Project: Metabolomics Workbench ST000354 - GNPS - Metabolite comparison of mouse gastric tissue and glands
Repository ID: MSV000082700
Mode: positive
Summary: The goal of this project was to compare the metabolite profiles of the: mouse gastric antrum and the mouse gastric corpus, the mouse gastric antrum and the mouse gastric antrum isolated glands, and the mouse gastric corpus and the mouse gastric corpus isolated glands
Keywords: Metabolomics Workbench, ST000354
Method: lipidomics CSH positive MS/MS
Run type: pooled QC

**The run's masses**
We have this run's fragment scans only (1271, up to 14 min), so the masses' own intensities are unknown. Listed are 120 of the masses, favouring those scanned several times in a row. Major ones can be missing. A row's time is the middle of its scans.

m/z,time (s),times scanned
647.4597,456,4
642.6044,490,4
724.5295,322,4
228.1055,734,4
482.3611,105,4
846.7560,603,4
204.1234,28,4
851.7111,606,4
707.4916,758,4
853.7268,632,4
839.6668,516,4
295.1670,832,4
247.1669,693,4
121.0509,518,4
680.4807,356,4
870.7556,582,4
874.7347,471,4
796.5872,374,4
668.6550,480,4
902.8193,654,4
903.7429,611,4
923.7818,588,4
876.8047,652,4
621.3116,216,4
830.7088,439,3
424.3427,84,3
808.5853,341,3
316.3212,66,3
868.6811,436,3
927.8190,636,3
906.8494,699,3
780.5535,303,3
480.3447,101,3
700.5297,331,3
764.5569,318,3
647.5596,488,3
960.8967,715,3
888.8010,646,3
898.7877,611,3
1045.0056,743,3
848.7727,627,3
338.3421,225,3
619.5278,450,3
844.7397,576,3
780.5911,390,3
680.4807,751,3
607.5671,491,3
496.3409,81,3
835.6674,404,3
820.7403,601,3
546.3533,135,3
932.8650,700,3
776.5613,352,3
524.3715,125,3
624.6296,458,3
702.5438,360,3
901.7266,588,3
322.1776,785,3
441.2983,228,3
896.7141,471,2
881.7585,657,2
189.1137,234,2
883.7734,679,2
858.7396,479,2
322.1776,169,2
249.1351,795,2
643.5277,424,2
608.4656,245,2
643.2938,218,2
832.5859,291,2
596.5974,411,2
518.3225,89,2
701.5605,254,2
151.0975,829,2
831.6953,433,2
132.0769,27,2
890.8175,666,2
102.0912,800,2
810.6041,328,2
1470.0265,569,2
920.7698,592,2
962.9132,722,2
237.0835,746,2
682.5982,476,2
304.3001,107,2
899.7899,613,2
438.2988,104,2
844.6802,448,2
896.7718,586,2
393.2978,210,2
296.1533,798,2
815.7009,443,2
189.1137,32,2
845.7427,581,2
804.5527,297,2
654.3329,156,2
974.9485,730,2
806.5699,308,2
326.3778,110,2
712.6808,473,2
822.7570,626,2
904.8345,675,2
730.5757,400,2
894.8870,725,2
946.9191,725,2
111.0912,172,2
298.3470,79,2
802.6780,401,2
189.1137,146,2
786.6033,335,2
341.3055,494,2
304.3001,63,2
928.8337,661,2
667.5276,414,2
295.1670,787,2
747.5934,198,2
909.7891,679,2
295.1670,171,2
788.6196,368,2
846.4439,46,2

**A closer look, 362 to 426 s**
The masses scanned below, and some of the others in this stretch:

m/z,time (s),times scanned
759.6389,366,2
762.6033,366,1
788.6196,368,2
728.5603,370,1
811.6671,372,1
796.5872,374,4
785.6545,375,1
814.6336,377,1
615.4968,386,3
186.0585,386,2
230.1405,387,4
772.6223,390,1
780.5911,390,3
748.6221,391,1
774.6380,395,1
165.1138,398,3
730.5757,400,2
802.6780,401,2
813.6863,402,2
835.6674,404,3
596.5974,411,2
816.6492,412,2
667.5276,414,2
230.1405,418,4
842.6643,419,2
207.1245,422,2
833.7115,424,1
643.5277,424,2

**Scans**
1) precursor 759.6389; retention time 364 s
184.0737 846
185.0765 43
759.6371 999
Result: SM 38:1;O2, C43H87N2O6P, [M+H]+; sphingomyelin by its class-specific fragments. Sum composition; the individual chains are not resolved.
Peak formulas, by exact mass:
759.6371 C43H88N2O6P+ precursor
184.0737 C5H15NO4P+

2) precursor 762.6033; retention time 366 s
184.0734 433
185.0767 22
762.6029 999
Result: Likely formula C42H84NO8P ([M+H]+, ion C42H85NO8P+).
Peak formulas, by exact mass:
762.6029 C42H85NO8P+ precursor
184.0734 C5H15NO4P+

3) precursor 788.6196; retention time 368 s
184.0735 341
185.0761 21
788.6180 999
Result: phosphatidylcholine; PC 36:1; C44H86NO8P; [M+H]+. Sum composition; the individual chains are not resolved.
Peak formulas, by exact mass:
788.6180 C44H87NO8P+ precursor
184.0735 C5H15NO4P+

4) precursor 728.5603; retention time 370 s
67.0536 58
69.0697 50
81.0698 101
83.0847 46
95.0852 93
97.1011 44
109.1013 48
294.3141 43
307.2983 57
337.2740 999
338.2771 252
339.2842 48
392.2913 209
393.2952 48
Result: Composition C41H79NO7P+; not identified further.
Peak formulas, by exact mass:
392.2913 C20H43NO4P+
337.2740 C21H37O3+
307.2983 C21H39O+
294.3141 C20H40N+
109.1013 C8H13+
97.1011 C7H13+
95.0852 C7H11+
83.0847 C6H11+
81.0698 C6H9+
69.0697 C5H9+
67.0536 C5H7+

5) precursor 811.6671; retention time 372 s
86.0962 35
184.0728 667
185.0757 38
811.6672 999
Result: Lipid SM 42:3;O2 (C47H91N2O6P, [M+H]+); chains and positions are not fixed.
Peak formulas, by exact mass:
811.6672 C47H92N2O6P+ precursor
184.0728 C5H15NO4P+
86.0962 C5H12N+

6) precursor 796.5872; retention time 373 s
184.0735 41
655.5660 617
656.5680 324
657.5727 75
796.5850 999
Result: Composition C45H83NO8P+; not identified further.
Peak formulas, by exact mass:
796.5850 C45H83NO8P+ precursor
655.5660 C43H75O4+
184.0735 C5H15NO4P+

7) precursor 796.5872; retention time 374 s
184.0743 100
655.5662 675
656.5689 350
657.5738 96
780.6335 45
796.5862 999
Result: Composition C45H83NO8P+; not identified further. A better scan would help confirm this.
Peak formulas, by exact mass:
796.5862 C45H83NO8P+ precursor
655.5662 C43H75O4+

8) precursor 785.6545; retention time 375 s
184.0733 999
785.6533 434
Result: Level 3: SM 40:2;O2 | C45H89N2O6P | [M+H]+.
Peak formulas, by exact mass:
785.6533 C45H90N2O6P+ precursor
184.0733 C5H15NO4P+

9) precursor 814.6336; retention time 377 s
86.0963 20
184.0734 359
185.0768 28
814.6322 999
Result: PC 38:2, C46H88NO8P, [M+H]+; phosphatidylcholine by its class-specific fragments. Sum composition; the individual chains are not resolved.
Peak formulas, by exact mass:
814.6322 C46H89NO8P+ precursor
184.0734 C5H15NO4P+
86.0963 C5H12N+

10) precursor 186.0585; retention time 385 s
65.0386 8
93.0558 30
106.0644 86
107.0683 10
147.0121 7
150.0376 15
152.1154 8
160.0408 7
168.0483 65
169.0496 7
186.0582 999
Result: Likely formula C8H11NO2S ([M+H]+, ion C8H12NO2S+). Likely class: Pyridines and derivatives. A better scan would help confirm this.
Peak formulas, by exact mass:
186.0582 C8H12NO2S+ precursor
168.0483 C8H10NOS+
150.0376 C8H8NS+
106.0644 C7H8N+
65.0386 C5H5+

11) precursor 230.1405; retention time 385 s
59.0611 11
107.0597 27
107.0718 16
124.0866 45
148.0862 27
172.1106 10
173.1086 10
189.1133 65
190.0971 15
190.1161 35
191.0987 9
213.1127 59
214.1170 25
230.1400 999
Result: Best ion formula, uncertain: C12H16N5+.
Peak formulas, by exact mass:
230.1400 C12H16N5+ precursor
213.1127 C12H13N4+
189.1133 C10H13N4+
148.0862 C8H10N3+
124.0866 C6H10N3+
107.0718 C7H9N+•
107.0597 C6H7N2+
59.0611 C2H7N2+

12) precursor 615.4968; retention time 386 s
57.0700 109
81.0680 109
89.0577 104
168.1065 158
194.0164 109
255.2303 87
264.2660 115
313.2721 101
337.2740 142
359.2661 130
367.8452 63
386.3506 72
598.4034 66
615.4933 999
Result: Small ions: 57.0700 C4H9+.

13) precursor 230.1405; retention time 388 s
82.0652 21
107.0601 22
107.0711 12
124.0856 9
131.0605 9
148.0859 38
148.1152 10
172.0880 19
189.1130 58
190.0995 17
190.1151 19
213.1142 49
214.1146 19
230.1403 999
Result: Best ion formula, uncertain: C12H16N5+. A better scan would help confirm this.

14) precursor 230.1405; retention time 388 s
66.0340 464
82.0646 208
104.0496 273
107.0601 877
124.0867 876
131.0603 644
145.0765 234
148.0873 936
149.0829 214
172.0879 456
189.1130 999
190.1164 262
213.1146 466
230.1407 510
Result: Best ion formula, uncertain: C12H16N5+.
Peak formulas, by exact mass:
230.1407 C12H16N5+ precursor
189.1130 C10H13N4+
148.0873 C8H10N3+
145.0765 C9H9N2+
131.0603 C8H7N2+
124.0867 C6H10N3+
107.0601 C6H7N2+
104.0496 C7H6N+
82.0646 C5H8N+
66.0340 C4H4N+

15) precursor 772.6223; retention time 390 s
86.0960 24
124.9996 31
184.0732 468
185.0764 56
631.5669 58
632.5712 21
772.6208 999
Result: Level 3: PC O-36:2 | C44H86NO7P | [M+H]+.
Peak formulas, by exact mass:
772.6208 C44H87NO7P+ precursor
631.5669 C41H75O4+
184.0732 C5H15NO4P+
124.9996 C2H6O4P+
86.0960 C5H12N+

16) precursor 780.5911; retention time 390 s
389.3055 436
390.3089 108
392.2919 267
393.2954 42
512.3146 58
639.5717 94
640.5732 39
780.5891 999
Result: Tentatively the lipid PE O-40:5 (C45H82NO7P, [M+H]+).
Peak formulas, by exact mass:
780.5891 C45H83NO7P+ precursor
639.5717 C43H75O3+
512.3146 C27H47NO6P+
392.2919 C20H43NO4P+
389.3055 C25H41O3+

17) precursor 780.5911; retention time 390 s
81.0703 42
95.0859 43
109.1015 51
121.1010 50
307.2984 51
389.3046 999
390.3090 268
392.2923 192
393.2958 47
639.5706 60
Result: Likely formula C45H82NO7P ([M+H]+, ion C45H83NO7P+). A better scan would help confirm this.
Peak formulas, by exact mass:
639.5706 C43H75O3+
392.2923 C20H43NO4P+
389.3046 C25H41O3+
307.2984 C21H39O+
121.1010 C9H13+
109.1015 C8H13+
95.0859 C7H11+
81.0703 C6H9+

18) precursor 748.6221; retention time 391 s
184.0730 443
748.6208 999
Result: ether phosphatidylcholine; PC O-34:0; C42H86NO7P; [M+H]+.
Peak formulas, by exact mass:
748.6208 C42H87NO7P+ precursor
184.0730 C5H15NO4P+

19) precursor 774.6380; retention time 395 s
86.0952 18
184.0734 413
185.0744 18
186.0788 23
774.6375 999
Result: Lipid: PC O-36:1 (C44H88NO7P, [M+H]+).
Peak formulas, by exact mass:
774.6375 C44H89NO7P+ precursor
184.0734 C5H15NO4P+

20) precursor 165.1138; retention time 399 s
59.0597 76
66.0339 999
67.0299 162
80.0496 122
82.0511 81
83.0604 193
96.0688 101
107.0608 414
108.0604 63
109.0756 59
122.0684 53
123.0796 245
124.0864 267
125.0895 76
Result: Likely formula C8H12N4 ([M+H]+, ion C8H13N4+).
Peak formulas, by exact mass:
124.0864 C6H10N3+
123.0796 C6H9N3+•
109.0756 C6H9N2+
107.0608 C6H7N2+
83.0604 C4H7N2+
80.0496 C5H6N+
67.0299 C3H3N2+
66.0339 C4H4N+
59.0597 C2H7N2+
Structure candidates for C8H12N4 [M+H]+, most likely first:
6% N-[(E)-ethylideneamino]-4,6-dimethylpyrimidin-2-amine, CC=NNc1nc(C)cc(C)n1
4% N-[(Z)-ethylideneamino]-2,6-dimethylpyrimidin-4-amine, CC=NNc1cc(C)nc(C)n1
3% N'-(4,6-dimethylpyrimidin-2-yl)ethanimidamide, CC(N)=Nc1nc(C)cc(C)n1
87% none of these

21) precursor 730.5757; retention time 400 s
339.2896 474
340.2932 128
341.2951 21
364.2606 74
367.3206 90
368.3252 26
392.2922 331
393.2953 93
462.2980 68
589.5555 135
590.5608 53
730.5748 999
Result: Tentatively the lipid PE O-36:2 (C41H80NO7P, [M+H]+).
Peak formulas, by exact mass:
730.5748 C41H81NO7P+ precursor
589.5555 C39H73O3+
462.2980 C23H45NO6P+
392.2922 C20H43NO4P+
367.3206 C23H43O3+
364.2606 C18H39NO4P+
339.2896 C21H39O3+

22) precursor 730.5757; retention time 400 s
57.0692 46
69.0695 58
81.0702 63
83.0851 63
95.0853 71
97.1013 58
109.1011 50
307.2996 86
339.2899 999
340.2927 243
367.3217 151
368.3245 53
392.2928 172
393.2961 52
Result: Composition C41H81NO7P+; not identified further. Likely class: Glycerophospholipids.
Peak formulas, by exact mass:
367.3217 C26H41N+•
339.2899 C21H39O3+
307.2996 C21H39O+
109.1011 C8H13+
97.1013 C7H13+
95.0853 C7H11+
83.0851 C6H11+
81.0702 C6H9+
69.0695 C5H9+
57.0692 C4H9+

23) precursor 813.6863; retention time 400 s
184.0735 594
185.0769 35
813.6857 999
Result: Likely formula C47H93N2O6P ([M+H]+, ion C47H94N2O6P+).
Peak formulas, by exact mass:
813.6857 C47H94N2O6P+ precursor
184.0735 C5H15NO4P+

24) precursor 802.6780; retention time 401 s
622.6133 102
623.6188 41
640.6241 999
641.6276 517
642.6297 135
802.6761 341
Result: Likely formula C46H91NO9 ([M+H]+, ion C46H92NO9+). Likely class: Fatty Acyls. A better scan would help confirm this.
Peak formulas, by exact mass:
802.6761 C46H92NO9+ precursor
640.6241 C40H82NO4+
622.6133 C40H80NO3+

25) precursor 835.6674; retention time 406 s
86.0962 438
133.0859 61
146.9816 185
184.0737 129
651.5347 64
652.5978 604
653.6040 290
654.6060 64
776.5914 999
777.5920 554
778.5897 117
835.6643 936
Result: Appears at about the same time as scan 23, and together they fit one molecule, C47H93N2O6P, as [M+H]+ there and [M+Na]+ here. Lipid SM 42:2;O2 (C47H93N2O6P, [M+Na]+); chains and positions are not fixed.
Peak formulas, by exact mass:
835.6643 C47H93N2NaO6P+ precursor
776.5914 C44H84NNaO6P+
652.5978 C42H79NNaO2+
146.9816 C2H5NaO4P+
86.0962 C5H12N+

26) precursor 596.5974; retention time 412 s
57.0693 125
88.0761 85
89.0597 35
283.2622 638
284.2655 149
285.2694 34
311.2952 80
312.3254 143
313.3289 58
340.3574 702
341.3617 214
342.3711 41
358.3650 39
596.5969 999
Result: Best ion formula, uncertain: C38H78NO3+.
Peak formulas, by exact mass:
596.5969 C38H78NO3+ precursor
342.3711 C22H48NO+
340.3574 C22H46NO+
312.3254 C20H42NO+
283.2622 C18H35O2+
88.0761 C4H10NO+
57.0693 C4H9+

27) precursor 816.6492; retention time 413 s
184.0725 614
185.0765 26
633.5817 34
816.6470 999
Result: PC 38:1, C46H90NO8P, [M+H]+; phosphatidylcholine by its class-specific fragments. Sum composition; the individual chains are not resolved.
Peak formulas, by exact mass:
816.6470 C46H91NO8P+ precursor
633.5817 C41H77O4+
184.0725 C5H15NO4P+

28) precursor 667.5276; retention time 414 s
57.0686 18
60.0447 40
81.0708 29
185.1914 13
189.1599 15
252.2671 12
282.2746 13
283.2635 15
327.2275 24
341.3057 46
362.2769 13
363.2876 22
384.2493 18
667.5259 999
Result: Small ions: 60.0447 C2H6NO+.

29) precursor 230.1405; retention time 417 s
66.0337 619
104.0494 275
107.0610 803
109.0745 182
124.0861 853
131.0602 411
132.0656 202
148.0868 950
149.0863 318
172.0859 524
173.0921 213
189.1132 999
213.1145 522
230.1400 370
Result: Best ion formula, uncertain: C12H16N5+.
Peak formulas, by exact mass:
230.1400 C12H16N5+ precursor
189.1132 C10H13N4+
172.0859 C10H10N3+
148.0868 C8H10N3+
131.0602 C8H7N2+
124.0861 C6H10N3+
107.0610 C6H7N2+
104.0494 C7H6N+
66.0337 C4H4N+

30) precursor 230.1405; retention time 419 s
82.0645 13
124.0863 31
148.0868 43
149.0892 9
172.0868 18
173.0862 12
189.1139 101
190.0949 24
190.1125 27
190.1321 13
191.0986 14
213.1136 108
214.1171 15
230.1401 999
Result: Best ion formula, uncertain: C12H16N5+.
Peak formulas, by exact mass:
230.1401 C12H16N5+ precursor
213.1136 C12H13N4+
189.1139 C10H13N4+
172.0868 C10H10N3+
148.0868 C8H10N3+
124.0863 C6H10N3+
82.0645 C5H8N+

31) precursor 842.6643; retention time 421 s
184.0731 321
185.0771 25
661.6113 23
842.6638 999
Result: Lipid: PC 40:2 (C48H92NO8P, [M+H]+). Sum composition; the individual chains are not resolved.
Peak formulas, by exact mass:
842.6638 C48H93NO8P+ precursor
661.6113 C43H81O4+
184.0731 C5H15NO4P+

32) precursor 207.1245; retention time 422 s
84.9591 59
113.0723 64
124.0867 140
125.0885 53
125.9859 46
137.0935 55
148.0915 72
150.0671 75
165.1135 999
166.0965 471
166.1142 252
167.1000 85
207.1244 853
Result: Composition C10H15N4O+; not identified further.
Peak formulas, by exact mass:
207.1244 C10H15N4O+ precursor
166.0965 C8H12N3O+
165.1135 C8H13N4+
124.0867 C6H10N3+

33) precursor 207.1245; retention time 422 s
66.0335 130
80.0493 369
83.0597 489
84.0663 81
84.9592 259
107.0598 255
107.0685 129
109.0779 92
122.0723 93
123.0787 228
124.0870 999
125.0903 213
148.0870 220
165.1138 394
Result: Likely formula C10H14N4O ([M+H]+, ion C10H15N4O+).
Peak formulas, by exact mass:
165.1138 C8H13N4+
148.0870 C8H10N3+
124.0870 C6H10N3+
123.0787 C6H9N3+•
107.0598 C6H7N2+
83.0597 C4H7N2+
80.0493 C5H6N+
66.0335 C4H4N+

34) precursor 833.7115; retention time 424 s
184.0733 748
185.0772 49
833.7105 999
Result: Likely formula C47H97N2O7P ([M+H]+, ion C47H98N2O7P+).
Peak formulas, by exact mass:
833.7105 C47H98N2O7P+ precursor
184.0733 C5H15NO4P+

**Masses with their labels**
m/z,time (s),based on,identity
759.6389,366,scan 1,"SM 38:1;O2, C43H87N2O6P [M+H]+"
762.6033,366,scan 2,probably C42H84NO8P [M+H]+
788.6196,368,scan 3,"PC 36:1, C44H86NO8P [M+H]+"
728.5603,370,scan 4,C41H79NO7P+
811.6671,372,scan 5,"SM 42:3;O2, C47H91N2O6P [M+H]+"
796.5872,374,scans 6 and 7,C45H83NO8P+
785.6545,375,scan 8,"SM 40:2;O2, C45H89N2O6P [M+H]+"
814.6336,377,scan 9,"PC 38:2, C46H88NO8P [M+H]+"
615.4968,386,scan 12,unassigned
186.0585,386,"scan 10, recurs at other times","probably C8H11NO2S [M+H]+ (perhaps background, or a peak's tail)"
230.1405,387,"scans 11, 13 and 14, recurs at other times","tentatively C12H16N5+ (perhaps background, or a peak's tail)"
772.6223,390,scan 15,"PC O-36:2, C44H86NO7P [M+H]+"
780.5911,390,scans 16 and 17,"tentatively PE O-40:5, C45H82NO7P [M+H]+"
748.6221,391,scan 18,"PC O-34:0, C42H86NO7P [M+H]+"
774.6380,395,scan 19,"PC O-36:1, C44H88NO7P [M+H]+"
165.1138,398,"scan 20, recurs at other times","probably C8H12N4 [M+H]+ (perhaps background, or a peak's tail)"
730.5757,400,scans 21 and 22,"tentatively PE O-36:2, C41H80NO7P [M+H]+"
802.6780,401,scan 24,probably C46H91NO9 [M+H]+
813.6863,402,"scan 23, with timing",probably [M+H]+ of the molecule that gives 835.6674 (SM 42:2;O2)
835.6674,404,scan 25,"SM 42:2;O2, C47H93N2O6P [M+Na]+"
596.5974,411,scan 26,tentatively C38H78NO3+
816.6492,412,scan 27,"PC 38:1, C46H90NO8P [M+H]+"
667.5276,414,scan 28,unassigned
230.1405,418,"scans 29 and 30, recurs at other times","tentatively C12H16N5+ (perhaps background, or a peak's tail)"
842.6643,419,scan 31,"PC 40:2, C48H92NO8P [M+H]+"
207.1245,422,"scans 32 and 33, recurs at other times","probably C10H14N4O [M+H]+ (perhaps background, or a peak's tail)"
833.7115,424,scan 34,probably C47H97N2O7P [M+H]+
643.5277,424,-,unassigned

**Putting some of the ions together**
- At 404 s, 2 masses probably come from one molecule, SM 42:2;O2 (C47H93N2O6P): 835.6674 [M+Na]+ and 813.6863 [M+H]+.